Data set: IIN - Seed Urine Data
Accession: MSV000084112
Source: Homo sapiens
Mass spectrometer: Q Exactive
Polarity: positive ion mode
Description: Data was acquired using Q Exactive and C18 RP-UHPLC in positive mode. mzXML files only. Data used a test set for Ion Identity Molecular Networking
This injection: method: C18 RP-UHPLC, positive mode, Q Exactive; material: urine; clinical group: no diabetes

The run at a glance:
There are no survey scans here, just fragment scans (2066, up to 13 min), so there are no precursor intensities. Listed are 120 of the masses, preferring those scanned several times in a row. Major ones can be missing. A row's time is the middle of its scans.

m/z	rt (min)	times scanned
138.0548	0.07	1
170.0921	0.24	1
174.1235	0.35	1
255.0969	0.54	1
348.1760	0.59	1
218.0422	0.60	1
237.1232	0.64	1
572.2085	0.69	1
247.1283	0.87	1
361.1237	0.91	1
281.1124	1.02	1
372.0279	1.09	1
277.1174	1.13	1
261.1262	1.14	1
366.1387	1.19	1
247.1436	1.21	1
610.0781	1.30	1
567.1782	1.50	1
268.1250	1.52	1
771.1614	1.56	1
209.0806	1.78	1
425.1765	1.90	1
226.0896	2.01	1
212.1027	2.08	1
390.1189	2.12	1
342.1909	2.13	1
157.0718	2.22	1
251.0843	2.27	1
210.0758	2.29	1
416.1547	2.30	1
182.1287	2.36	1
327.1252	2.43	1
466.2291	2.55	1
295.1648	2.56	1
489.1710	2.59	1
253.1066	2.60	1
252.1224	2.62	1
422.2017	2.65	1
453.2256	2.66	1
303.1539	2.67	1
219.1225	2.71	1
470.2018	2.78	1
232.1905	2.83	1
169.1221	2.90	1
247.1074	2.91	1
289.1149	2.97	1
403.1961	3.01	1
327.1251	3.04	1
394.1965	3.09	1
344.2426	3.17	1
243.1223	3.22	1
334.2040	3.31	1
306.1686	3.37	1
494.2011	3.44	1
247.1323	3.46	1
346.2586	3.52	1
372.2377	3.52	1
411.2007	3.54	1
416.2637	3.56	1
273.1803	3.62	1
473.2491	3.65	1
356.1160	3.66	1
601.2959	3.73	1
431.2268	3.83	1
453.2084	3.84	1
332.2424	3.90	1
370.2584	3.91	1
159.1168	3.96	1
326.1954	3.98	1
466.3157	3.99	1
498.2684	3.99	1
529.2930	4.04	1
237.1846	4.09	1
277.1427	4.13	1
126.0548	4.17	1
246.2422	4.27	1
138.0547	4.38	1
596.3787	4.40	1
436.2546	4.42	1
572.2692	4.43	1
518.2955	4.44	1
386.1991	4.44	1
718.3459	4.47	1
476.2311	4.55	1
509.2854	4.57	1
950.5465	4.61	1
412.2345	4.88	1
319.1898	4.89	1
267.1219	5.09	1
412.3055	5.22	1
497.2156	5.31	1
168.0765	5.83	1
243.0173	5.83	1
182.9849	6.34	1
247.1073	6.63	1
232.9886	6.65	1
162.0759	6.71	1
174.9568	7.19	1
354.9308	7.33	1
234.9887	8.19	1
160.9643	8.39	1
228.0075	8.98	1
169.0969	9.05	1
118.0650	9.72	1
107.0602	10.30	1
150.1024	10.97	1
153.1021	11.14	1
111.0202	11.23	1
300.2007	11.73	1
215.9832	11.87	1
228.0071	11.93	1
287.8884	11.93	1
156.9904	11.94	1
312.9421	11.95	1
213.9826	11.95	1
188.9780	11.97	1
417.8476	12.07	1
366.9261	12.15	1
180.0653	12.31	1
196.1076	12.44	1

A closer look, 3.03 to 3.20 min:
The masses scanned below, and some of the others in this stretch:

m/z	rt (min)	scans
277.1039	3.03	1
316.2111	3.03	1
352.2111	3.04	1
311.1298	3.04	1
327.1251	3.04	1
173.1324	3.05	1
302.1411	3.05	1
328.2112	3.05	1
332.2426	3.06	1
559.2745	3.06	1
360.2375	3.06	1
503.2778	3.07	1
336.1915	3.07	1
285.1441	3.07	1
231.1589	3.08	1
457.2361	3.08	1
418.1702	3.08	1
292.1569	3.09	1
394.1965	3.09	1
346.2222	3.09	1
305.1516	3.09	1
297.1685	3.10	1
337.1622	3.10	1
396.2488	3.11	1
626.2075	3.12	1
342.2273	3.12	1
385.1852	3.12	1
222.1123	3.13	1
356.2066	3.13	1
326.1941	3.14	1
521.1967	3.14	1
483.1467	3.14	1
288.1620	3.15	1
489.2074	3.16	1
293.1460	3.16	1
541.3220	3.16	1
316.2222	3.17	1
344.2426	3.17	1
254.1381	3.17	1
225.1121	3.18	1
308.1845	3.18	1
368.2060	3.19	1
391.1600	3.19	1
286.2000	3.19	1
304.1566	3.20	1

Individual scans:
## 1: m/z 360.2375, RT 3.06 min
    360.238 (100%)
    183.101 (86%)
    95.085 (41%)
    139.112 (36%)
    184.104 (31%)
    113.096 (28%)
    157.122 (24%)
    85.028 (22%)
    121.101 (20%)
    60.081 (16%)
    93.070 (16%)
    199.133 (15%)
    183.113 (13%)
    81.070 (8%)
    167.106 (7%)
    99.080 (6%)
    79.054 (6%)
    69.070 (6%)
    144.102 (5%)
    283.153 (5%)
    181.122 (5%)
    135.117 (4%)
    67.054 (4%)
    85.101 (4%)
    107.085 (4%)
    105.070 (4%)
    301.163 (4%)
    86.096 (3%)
Fragment formulas: 183.101 C10H15O3+, 157.122 C9H17O2+, 139.112 C9H15O+, 113.096 C7H13O+, 95.085 C7H11+, 85.028 C4H5O2+. Tentatively the lipid CAR 11:1;O2 (C18H33NO6, [M+H]+). (p = 0.51)

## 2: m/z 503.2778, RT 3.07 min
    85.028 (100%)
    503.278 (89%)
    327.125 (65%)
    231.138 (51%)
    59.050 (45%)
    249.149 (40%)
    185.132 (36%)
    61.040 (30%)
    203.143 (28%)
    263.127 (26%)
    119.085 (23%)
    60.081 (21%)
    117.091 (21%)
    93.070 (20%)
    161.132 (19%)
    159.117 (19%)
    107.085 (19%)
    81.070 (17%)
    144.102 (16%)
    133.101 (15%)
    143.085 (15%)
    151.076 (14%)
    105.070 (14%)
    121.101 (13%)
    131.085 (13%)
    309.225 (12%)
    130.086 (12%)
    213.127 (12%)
Low-mass fragments fit 119.085 C9H11+, 117.091 C6H13O2+, 85.028 C4H5O2+, 60.081 C3H10N+, 59.050 C3H7O+. Tentative formulas, best first: C24H43N2O7S+ 0.25.

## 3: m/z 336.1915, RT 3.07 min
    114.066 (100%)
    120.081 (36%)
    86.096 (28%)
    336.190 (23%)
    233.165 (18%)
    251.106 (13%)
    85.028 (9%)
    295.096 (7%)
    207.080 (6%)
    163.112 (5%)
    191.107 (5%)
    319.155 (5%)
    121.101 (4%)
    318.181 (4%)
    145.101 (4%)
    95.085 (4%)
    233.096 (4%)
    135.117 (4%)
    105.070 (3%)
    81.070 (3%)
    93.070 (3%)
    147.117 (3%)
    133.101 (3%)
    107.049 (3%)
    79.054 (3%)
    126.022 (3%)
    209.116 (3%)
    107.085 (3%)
Fragment formulas: 120.081 C8H10N+, 114.066 C4H8N3O+, 86.096 C5H12N+. Tentatively Leu-Phe-Gly, CC(C)CC(N)C(=O)NC(Cc1ccccc1)C(=O)NCC(=O)O or a related isomer (C17H25N3O4, [M+H]+). (p = 0.51). Class: Polypeptides.
Possible structures for C17H25N3O4 [M+H]+ (probability): Leu-Phe-Gly, CC(C)CC(N)C(=O)NC(Cc1ccccc1)C(=O)NCC(=O)O: 0.19; something else: 0.81

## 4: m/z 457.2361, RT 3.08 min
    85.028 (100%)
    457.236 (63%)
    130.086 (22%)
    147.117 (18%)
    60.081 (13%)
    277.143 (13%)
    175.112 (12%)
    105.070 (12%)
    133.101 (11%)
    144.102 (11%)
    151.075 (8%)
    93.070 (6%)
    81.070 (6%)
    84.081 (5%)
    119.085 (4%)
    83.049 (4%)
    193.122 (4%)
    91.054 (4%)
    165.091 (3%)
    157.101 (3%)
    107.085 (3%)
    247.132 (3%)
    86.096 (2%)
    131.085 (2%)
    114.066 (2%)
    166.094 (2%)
Fragments: 277.143 C16H21O4+, 175.112 C12H15O+, 147.117 C11H15+, 130.086 C6H12NO2+, 85.028 C4H5O2+, 60.081 C3H10N+. Ion formula probably C22H37N2O6S+. (p = 0.58)

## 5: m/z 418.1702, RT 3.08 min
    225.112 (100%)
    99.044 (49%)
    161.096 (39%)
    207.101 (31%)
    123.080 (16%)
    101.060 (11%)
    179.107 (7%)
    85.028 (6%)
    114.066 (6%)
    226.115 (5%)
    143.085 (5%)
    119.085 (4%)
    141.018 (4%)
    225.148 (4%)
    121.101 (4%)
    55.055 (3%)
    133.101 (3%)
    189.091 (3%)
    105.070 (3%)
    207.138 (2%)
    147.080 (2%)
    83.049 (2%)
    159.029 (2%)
Assigned ions: 225.112 C12H17O4+, 161.096 C11H13O+, 99.044 C5H7O2+. C18H28NO10+; most likely C18H24O10 as [M+NH4]+. No structure assigned. (p = 0.92)

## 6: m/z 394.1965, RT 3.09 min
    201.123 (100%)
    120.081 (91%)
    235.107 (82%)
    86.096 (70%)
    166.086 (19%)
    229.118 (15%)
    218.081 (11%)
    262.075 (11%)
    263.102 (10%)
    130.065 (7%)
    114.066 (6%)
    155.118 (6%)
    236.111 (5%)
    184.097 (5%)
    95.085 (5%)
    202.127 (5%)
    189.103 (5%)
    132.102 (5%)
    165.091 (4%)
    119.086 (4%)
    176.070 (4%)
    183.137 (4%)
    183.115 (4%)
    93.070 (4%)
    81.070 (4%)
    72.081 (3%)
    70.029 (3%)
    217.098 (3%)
Assigned product ions: 235.107 C12H15N2O3+, 201.123 C9H17N2O3+, 120.081 C8H10N+, 86.096 C5H12N+. Tentatively Leu-Phe-Asp, CC(C)CC(N)C(=O)NC(Cc1ccccc1)C(=O)NC(CC(=O)O)C(=O)O or a related isomer (C19H27N3O6, [M+H]+). (p = 0.52)

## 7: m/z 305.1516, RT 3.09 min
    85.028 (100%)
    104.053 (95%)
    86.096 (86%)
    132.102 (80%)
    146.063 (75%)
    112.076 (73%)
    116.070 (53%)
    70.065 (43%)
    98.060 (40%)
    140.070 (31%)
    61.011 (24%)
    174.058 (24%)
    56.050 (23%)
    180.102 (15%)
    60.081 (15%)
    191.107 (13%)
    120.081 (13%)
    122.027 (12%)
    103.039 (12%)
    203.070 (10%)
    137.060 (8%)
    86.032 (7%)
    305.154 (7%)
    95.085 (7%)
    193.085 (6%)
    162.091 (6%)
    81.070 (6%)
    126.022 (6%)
Low-mass fragments fit 132.102 C6H14NO2+, 116.070 C5H10NO2+, 112.076 C6H10NO+, 86.096 C5H12N+, 85.028 C4H5O2+. Tentative formulas, best first: C13H25N2O4S+ 0.18.

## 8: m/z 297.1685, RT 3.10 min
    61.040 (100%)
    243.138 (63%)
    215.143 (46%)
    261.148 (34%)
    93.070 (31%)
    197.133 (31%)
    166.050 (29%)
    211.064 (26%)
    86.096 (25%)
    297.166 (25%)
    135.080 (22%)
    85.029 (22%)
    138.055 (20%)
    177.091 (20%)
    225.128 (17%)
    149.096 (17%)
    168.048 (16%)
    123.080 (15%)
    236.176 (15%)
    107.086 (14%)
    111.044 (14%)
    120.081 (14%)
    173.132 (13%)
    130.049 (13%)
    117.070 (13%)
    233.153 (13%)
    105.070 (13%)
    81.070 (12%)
Precursor loses 2 H2O to 261.148, 3 H2O to 243.138, CH2O2 + H2O to 233.153. Low-mass fragments fit 149.096 C10H13O+, 135.080 C9H11O+, 93.070 C7H9+, 86.096 C5H12N+, 85.029 C4H5O2+.

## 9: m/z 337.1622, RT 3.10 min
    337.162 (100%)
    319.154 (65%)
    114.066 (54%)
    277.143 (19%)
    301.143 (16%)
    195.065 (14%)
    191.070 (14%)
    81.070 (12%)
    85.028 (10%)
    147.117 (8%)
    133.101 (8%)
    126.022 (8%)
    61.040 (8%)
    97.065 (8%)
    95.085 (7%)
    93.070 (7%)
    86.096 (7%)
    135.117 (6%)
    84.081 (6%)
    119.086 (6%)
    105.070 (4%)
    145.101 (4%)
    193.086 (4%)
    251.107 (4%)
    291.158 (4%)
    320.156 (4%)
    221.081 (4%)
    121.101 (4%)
Low-mass fragments fit 147.117 C11H15+, 133.101 C10H13+, 114.066 C4H8N3O+, 85.028 C4H5O2+, 81.070 C6H9+.

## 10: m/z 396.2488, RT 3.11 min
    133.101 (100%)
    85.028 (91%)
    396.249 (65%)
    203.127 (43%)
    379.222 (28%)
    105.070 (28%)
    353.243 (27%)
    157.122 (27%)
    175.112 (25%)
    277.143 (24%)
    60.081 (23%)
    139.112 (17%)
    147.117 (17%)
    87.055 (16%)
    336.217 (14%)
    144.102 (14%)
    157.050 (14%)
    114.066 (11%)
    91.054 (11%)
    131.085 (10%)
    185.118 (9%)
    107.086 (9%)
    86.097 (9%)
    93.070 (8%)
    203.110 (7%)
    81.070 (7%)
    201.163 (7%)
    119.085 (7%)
Fragments: 203.127 C10H19O4+, 133.101 C10H13+, 85.028 C4H5O2+. Formula C20H33N3O5 ([M+H]+), rings plus double bonds: 6. No structure assigned.

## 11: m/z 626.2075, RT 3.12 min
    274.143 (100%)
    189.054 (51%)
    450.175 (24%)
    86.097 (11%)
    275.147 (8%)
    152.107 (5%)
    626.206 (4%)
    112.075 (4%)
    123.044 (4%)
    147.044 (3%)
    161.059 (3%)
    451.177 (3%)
Peaks explained: 274.143 C16H20NO3+, 189.054 C11H9O3+. C28H36NO15+; most likely C28H35NO15 as [M+H]+. No structure assigned. (p = 0.96)

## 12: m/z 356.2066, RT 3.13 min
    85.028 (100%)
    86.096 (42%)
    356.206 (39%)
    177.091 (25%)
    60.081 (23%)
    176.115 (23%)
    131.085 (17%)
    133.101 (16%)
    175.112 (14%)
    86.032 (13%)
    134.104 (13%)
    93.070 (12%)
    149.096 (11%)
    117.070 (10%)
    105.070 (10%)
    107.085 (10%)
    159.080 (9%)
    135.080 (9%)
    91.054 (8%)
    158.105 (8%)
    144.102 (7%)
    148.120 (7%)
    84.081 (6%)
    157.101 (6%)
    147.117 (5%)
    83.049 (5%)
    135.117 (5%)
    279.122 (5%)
Assigned ions: 177.091 C11H13O2+, 133.101 C10H13+, 131.085 C10H11+, 86.096 C5H12N+, 85.028 C4H5O2+, 60.081 C3H10N+. [M+H]+ of CAR 11:3;O2, C18H29NO6 (rule-based lipid annotation).

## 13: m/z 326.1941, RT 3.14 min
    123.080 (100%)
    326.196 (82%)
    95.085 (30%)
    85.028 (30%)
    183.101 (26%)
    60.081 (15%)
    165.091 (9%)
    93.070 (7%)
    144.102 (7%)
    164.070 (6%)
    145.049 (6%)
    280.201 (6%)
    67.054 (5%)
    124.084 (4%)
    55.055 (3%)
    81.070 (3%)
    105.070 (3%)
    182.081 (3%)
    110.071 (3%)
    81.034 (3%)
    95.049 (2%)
Peaks explained: 123.080 C8H11O+, 95.085 C7H11+. Tentatively the lipid CAR 10:3;O (C17H27NO5, [M+H]+). (p = 0.58)

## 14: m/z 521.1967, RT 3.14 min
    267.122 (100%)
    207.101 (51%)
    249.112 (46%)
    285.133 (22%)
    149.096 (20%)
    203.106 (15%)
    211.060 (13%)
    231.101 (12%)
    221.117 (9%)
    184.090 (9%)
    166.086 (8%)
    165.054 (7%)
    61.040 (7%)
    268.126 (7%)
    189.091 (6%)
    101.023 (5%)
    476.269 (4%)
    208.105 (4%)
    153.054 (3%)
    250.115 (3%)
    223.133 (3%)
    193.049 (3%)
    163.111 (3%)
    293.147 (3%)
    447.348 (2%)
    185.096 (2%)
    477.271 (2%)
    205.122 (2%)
Tentative formulas, best first: C21H33N2O13+ 0.84. Under C21H33N2O13+: peaks explained: 285.133 C14H21O6+, 267.122 C14H19O5+, 249.112 C14H17O4+, 207.101 C12H15O3+, 203.106 C13H15O2+, 149.096 C10H13O+.

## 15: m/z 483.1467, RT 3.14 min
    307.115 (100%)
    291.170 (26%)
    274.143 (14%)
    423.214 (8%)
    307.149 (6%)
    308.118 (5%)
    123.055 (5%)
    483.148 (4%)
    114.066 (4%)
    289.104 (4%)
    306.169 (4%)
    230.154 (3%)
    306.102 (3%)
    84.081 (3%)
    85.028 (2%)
Precursor loses C6H8O6 to 307.115. Composition C20H28NaO12+; not identified further. A better scan would help confirm this. (p = 0.92)

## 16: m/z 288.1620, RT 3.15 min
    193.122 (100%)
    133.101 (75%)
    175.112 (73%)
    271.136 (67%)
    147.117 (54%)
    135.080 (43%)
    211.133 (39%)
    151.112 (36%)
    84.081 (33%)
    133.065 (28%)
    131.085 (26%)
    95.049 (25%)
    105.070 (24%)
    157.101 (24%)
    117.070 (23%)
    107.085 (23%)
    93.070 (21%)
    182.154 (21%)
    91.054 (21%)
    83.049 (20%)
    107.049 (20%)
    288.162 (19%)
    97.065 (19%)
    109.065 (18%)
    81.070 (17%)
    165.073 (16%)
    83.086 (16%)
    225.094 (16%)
Fragment formulas: 271.136 C14H23O3S+, 193.122 C12H17O2+, 175.112 C12H15O+, 147.117 C11H15+, 135.080 C9H11O+, 133.101 C10H13+. The ion is best explained as C14H26NO3S+.

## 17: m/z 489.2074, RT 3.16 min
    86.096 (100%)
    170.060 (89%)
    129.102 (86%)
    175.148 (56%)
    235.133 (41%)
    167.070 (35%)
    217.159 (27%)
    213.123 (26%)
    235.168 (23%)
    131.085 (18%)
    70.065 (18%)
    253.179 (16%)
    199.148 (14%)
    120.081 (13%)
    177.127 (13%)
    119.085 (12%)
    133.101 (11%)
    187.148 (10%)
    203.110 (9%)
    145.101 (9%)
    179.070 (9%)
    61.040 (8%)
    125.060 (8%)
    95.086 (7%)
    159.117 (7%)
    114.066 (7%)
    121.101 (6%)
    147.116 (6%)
Tentative formulas, best first: C21H33N2O11+ 0.77. Under C21H33N2O11+: assigned ions: 170.060 C11H8NO+, 129.102 C6H13N2O+, 86.096 C5H12N+.

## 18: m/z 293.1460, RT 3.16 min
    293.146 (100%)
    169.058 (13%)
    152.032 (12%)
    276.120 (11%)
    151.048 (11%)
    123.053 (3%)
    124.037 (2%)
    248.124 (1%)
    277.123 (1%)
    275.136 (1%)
Precursor loses NH3 to 276.120, CH3NO to 248.124. Tentatively the lipid FA 8:1 amide of glutamine (C13H22N2O4, [M+Na]+). (p = 0.57)

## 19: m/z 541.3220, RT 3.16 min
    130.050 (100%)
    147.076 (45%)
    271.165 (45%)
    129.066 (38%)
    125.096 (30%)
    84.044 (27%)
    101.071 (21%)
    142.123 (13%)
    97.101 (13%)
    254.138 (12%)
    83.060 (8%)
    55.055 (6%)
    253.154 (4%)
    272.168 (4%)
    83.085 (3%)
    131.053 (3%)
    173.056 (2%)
Appears at about the same time as scan 18, and the two masses fit one molecule, C13H22N2O4, as [M+Na]+ there and [2M+H]+ here. That would make the ion C26H45N4O8+.

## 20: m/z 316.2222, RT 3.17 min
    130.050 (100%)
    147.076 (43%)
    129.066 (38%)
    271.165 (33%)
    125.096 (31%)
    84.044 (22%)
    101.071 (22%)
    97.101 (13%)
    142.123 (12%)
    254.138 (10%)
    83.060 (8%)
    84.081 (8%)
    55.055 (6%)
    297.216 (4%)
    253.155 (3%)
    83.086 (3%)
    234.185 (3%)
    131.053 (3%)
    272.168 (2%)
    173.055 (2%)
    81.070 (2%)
Precursor loses C2H7N to 271.165. Assigned ions: 147.076 C5H11N2O3+, 130.050 C5H8NO3+. C15H30N3O4+; most likely C15H26N2O4 as [M+NH4]+. No structure assigned. (p = 0.77) Class: Carboxylic acids and derivatives.

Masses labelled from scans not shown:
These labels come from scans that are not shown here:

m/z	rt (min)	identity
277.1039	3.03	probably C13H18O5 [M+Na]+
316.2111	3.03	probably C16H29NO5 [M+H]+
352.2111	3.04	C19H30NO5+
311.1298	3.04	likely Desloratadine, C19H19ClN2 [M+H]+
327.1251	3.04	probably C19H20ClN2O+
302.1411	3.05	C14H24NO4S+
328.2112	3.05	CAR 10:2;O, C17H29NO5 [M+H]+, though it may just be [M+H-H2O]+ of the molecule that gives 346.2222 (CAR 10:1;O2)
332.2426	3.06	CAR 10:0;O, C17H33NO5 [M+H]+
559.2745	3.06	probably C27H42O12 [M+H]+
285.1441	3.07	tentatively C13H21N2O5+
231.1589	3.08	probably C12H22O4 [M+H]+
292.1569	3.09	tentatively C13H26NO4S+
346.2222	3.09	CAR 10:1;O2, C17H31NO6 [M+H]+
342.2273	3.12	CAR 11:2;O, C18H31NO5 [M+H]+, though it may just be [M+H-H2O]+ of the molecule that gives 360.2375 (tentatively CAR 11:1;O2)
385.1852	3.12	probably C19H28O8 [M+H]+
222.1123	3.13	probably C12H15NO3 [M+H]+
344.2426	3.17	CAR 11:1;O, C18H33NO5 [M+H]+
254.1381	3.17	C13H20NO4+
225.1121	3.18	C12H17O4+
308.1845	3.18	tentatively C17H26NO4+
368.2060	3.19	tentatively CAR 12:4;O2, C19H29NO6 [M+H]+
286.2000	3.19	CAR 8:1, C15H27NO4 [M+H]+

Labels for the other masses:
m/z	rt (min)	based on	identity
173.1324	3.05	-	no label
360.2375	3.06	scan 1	tentatively CAR 11:1;O2, C18H33NO6 [M+H]+
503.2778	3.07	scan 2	no label
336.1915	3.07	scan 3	tentatively Leu-Phe-Gly or an isomer, C17H25N3O4 [M+H]+
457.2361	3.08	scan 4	tentatively C22H37N2O6S+
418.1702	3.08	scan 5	probably C18H24O10 [M+NH4]+
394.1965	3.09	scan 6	tentatively Leu-Phe-Asp or an isomer, C19H27N3O6 [M+H]+
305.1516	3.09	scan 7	no label
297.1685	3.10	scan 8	no label
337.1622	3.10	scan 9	no label
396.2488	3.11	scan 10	probably C20H33N3O5 [M+H]+
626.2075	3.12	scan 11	probably C28H35NO15 [M+H]+
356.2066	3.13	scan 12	CAR 11:3;O2, C18H29NO6 [M+H]+
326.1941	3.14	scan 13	tentatively CAR 10:3;O, C17H27NO5 [M+H]+
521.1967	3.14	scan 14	no label
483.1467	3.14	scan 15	probably C20H28NaO12+
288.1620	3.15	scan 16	C14H26NO3S+
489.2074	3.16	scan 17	no label
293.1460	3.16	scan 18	tentatively FA 8:1 amide of glutamine, C13H22N2O4 [M+Na]+
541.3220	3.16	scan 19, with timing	probably [2M+H]+ of the molecule that gives 293.1460 (tentatively FA 8:1 amide of glutamine)
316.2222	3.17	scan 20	probably C15H26N2O4 [M+NH4]+
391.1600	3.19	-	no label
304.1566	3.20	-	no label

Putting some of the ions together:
- At 3.16 min, 2 masses probably come from one molecule, tentatively FA 8:1 amide of glutamine (C13H22N2O4): 293.1460 [M+Na]+ and 541.3220 [2M+H]+.